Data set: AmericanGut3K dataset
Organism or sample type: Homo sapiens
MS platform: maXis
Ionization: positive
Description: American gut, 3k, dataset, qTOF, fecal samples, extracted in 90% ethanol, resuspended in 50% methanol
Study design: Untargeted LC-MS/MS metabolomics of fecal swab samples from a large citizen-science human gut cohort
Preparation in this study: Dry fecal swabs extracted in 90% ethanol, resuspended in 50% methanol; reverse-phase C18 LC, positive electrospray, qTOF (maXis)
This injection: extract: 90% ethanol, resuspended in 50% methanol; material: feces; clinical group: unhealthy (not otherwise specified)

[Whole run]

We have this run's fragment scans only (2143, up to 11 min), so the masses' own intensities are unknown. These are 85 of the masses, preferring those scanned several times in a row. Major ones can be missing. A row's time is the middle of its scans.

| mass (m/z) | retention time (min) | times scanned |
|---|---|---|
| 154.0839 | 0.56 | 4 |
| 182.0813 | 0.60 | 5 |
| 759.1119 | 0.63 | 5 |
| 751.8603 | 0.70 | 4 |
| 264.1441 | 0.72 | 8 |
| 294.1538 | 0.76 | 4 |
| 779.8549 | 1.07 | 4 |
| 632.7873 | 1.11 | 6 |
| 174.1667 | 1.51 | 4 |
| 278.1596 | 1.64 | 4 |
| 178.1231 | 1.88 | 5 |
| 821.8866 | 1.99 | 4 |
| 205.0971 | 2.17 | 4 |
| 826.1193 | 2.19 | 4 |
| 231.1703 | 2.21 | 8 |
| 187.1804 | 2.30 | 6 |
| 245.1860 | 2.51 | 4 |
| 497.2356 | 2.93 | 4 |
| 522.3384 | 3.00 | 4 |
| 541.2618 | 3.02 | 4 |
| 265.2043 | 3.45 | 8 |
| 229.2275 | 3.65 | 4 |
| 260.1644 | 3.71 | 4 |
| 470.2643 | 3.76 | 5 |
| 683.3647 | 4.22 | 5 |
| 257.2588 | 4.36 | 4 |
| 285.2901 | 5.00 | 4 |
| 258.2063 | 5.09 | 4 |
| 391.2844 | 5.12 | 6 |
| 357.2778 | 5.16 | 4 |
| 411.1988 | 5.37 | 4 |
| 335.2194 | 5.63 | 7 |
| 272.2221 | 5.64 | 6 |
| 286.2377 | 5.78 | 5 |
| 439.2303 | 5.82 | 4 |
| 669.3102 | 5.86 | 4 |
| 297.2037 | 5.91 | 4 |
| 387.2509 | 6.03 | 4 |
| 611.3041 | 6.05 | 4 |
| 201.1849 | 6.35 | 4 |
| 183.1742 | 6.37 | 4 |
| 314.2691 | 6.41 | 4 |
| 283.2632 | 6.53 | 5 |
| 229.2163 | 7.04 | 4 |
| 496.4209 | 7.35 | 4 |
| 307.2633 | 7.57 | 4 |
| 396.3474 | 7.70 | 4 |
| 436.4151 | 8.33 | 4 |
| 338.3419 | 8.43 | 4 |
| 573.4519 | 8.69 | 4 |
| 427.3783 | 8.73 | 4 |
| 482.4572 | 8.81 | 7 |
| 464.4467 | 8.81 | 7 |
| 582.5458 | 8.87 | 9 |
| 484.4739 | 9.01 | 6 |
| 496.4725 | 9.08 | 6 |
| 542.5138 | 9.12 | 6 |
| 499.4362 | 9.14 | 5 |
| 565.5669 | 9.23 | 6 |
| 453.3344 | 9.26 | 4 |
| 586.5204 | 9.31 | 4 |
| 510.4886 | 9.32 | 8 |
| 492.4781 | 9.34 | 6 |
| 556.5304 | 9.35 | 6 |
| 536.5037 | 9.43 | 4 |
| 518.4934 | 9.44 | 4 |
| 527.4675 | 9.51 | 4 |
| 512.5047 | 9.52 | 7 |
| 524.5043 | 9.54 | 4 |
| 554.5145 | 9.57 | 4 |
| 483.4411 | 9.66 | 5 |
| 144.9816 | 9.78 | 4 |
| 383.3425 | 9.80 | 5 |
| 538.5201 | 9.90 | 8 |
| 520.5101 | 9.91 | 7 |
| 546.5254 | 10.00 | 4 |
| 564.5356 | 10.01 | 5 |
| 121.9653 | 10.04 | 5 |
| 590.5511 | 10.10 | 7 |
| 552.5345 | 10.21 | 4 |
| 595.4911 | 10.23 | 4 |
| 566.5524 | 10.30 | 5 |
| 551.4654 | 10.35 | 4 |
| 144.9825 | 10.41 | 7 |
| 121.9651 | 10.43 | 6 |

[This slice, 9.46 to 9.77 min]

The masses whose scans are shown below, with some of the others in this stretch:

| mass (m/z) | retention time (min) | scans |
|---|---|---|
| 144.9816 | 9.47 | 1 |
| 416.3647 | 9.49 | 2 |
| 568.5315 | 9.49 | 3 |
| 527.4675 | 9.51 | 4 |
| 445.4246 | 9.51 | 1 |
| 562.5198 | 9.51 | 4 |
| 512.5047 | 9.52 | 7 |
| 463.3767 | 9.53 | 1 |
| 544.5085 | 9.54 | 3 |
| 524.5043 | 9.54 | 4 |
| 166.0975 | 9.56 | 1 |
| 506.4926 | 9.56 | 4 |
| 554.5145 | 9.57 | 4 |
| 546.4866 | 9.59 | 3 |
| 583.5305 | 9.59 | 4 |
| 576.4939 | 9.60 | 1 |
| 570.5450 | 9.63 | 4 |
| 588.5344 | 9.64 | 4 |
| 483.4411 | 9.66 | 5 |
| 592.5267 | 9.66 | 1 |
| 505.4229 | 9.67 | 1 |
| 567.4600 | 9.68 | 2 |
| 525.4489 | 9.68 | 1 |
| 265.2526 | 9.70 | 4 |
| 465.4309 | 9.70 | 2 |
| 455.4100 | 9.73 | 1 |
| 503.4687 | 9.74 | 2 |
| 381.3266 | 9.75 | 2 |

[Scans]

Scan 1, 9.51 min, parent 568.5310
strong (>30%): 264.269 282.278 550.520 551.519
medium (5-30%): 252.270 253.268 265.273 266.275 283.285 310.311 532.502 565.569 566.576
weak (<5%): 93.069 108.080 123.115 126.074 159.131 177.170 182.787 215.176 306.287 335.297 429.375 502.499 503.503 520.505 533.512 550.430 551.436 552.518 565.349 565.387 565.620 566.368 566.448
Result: Likely formula C35H69NO4 ([M+H]+, ion C35H70NO4+).

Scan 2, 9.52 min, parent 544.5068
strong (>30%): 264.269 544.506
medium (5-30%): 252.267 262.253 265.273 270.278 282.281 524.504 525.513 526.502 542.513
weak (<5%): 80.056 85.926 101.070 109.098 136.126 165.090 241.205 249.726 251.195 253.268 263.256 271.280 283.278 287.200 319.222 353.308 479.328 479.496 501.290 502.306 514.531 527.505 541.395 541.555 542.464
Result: Best ion formula, uncertain: C36H66NO2+. This scan alone may not settle the call.

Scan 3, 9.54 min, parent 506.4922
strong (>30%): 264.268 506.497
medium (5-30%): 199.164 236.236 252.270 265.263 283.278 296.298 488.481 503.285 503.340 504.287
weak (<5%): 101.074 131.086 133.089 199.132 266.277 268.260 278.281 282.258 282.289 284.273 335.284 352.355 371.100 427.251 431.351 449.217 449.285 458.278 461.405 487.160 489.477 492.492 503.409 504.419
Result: Best ion formula, uncertain: C33H64NO2+. Likely class: Sphingolipids.
Fragment ions: 506.497 precursor | 488.481 C33H62NO+ | 264.268 C18H34N+ | 236.236 C16H30N+

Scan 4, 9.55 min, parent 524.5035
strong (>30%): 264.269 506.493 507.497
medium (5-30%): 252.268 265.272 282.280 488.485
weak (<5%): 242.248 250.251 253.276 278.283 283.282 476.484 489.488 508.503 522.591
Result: Composition C33H66NO3+; not identified further.

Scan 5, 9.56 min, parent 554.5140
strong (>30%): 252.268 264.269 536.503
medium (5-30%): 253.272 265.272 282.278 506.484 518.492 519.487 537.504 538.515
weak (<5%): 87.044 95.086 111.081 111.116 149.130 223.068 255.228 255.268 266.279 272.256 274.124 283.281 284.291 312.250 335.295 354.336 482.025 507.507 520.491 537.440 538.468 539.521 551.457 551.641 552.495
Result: Likely formula C34H67NO4 ([M+H]+, ion C34H68NO4+). Likely class: Organooxygen compounds.
Fragment ions: 536.503 C34H66NO3+ | 518.492 C34H64NO2+ | 282.278 C18H36NO+ | 264.269 C18H34N+ | 252.268 C17H34N+

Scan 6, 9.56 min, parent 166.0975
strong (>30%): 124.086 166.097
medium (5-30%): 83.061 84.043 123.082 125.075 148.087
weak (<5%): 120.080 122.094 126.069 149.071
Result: Likely formula C8H11N3O ([M+H]+, ion C8H12N3O+). This scan alone may not settle the call.
Structure candidates for C8H11N3O [M+H]+, most likely first: CC(=O)Nc1cnc(C)nc1C (in silico) (7%) | N-(2,5-dimethylpyrimidin-4-yl)acetamide, CC(=O)Nc1nc(C)ncc1C (in silico) (6%) | N-(4,6-dimethylpyrimidin-2-yl)acetamide, CC(=O)Nc1nc(C)cc(C)n1 (5%) | 1-(4,6-dimethyl-1,3,5-triazin-2-yl)propan-2-one, CC(=O)Cc1nc(C)nc(C)n1 (5%) | something else (77%)
Fragment ions: 166.097 precursor | 149.071 C8H9N2O+ | 148.087 C8H10N3+ | 124.086 C6H10N3+ | 83.061 C4H7N2+

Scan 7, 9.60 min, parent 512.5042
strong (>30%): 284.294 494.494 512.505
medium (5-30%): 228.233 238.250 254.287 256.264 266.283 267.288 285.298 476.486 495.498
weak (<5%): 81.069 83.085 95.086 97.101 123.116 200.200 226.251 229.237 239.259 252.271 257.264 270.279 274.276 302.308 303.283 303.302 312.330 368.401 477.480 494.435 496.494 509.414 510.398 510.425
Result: Tentatively the lipid Cer 32:0;O2 (C32H65NO3, [M+H]+).

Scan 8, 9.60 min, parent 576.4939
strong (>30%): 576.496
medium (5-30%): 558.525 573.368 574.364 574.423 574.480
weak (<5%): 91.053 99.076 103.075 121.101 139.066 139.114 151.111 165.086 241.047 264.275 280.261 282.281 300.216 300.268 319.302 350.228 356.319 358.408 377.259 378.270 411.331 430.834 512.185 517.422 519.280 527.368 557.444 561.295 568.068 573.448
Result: Small ions: 121.101 C9H13+, 103.075 C5H11O2+. Formula: undetermined. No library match.

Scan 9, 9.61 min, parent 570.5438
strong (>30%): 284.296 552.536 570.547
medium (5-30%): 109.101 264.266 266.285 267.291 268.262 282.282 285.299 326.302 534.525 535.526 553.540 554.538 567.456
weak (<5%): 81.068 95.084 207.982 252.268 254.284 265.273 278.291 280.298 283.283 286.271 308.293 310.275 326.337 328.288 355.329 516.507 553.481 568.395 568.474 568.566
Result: Composition C35H72NO4+; not identified further. This scan alone may not settle the call.

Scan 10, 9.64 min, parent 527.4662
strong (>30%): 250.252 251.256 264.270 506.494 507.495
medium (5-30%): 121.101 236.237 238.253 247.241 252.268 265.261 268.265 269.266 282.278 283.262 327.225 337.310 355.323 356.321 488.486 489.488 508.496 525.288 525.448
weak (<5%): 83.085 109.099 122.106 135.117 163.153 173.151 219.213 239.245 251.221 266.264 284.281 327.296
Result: Best ion formula, uncertain: C32H63O5+. Some main peaks are unassigned, so the spectrum may be mixed.

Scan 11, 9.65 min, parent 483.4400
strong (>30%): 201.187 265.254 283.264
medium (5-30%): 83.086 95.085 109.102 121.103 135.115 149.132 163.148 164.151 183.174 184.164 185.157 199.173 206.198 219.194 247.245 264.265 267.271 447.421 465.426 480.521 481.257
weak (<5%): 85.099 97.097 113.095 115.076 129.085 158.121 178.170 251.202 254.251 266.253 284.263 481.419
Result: Best ion formula, uncertain: C30H59O4+. This scan alone may not settle the call.

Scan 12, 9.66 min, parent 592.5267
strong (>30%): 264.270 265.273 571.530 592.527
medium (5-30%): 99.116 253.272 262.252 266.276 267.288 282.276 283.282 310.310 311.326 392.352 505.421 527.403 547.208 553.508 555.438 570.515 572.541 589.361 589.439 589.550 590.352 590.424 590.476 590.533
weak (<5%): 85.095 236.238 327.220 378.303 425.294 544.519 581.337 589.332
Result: Composition C35H71NNaO4+; not identified further. Another ion of the same compound would help confirm this.

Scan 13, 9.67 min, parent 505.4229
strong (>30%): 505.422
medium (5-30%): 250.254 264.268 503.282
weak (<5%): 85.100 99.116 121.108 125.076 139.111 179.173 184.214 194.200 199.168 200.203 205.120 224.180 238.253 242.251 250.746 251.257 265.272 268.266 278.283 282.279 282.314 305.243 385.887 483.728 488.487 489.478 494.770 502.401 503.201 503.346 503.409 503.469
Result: Best ion formula, uncertain: C30H58NaO4+. Another ion of the same compound would help confirm this.

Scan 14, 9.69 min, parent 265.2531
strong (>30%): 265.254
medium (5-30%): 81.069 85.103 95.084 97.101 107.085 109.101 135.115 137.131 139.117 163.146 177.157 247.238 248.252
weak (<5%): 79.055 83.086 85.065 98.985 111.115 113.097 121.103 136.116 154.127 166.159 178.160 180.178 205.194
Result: Small ions: 109.101 C8H13+, 107.085 C8H11+, 97.101 C7H13+, 85.065 C5H9O+. Formula: undetermined. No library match.

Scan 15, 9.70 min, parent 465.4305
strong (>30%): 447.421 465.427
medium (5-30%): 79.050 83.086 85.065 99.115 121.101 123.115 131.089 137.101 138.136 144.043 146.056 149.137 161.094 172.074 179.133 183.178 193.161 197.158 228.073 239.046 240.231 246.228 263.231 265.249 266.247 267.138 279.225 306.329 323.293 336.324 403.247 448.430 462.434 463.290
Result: Best ion formula, uncertain: C30H57O3+. This scan alone may not settle the call.

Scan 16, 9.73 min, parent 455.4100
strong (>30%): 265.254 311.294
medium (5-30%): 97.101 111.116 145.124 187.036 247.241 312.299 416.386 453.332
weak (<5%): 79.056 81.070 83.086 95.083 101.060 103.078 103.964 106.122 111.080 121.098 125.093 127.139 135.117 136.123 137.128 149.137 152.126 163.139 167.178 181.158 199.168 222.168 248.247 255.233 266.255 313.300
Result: Likely formula C28H54O4 ([M+H]+, ion C28H55O4+).
Fragment ions: 311.294 C20H39O2+ | 247.241 C18H31+ | 135.117 C10H15+ | 111.116 C8H15+ | 97.101 C7H13+

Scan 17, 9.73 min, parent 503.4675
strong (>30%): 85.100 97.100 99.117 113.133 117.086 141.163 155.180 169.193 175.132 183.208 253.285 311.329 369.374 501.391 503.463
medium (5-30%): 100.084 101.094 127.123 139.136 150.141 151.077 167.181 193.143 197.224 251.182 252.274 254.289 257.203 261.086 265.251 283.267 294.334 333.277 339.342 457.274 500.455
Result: Small ions: 127.123 C7H15N2+, 99.117 C7H15+, 85.100 C6H13+. Formula: undetermined. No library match.

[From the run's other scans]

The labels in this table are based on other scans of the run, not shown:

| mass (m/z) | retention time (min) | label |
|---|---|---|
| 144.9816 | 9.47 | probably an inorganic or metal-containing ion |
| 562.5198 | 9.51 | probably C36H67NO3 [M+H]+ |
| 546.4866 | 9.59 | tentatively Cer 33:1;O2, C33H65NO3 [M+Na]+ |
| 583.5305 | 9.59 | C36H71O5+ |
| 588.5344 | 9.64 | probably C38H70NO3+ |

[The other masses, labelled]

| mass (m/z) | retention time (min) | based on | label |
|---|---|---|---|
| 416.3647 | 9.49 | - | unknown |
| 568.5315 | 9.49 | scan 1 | probably C35H69NO4 [M+H]+ |
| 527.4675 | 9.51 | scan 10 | tentatively C32H63O5+ (the spectrum may be mixed) |
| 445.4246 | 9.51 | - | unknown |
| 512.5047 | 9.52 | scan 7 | tentatively Cer 32:0;O2, C32H65NO3 [M+H]+ |
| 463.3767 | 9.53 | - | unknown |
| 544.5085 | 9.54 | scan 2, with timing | probably [M+H-H2O]+ of the molecule that gives 562.5198 (C36H67NO3) |
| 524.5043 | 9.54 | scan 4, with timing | probably [M+H]+ of the molecule that gives 546.4866 (tentatively Cer 33:1;O2) |
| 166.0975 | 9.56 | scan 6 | probably C8H11N3O [M+H]+ |
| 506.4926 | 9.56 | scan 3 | tentatively C33H64NO2+ |
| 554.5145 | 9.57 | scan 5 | probably C34H67NO4 [M+H]+ |
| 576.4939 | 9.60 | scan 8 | unknown |
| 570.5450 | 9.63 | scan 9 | probably C35H72NO4+ |
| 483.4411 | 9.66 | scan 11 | tentatively C30H59O4+ |
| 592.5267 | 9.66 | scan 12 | probably C35H71NNaO4+ |
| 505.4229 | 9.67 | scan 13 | tentatively C30H58NaO4+ |
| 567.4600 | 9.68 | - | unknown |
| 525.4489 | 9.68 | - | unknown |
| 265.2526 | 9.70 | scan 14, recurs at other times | unknown (perhaps background, or a peak's tail) |
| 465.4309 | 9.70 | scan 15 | tentatively C30H57O3+ |
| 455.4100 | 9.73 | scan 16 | probably C28H54O4 [M+H]+ |
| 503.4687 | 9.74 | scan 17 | unknown |
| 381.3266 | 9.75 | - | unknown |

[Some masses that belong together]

- At 9.51 min, 2 masses probably come from one molecule, C36H67NO3: 562.5198 [M+H]+ and 544.5085 [M+H-H2O]+.
- At 9.59 min, 2 masses probably come from one molecule, tentatively Cer 33:1;O2 (C33H65NO3): 546.4866 [M+Na]+ and 524.5043 [M+H]+.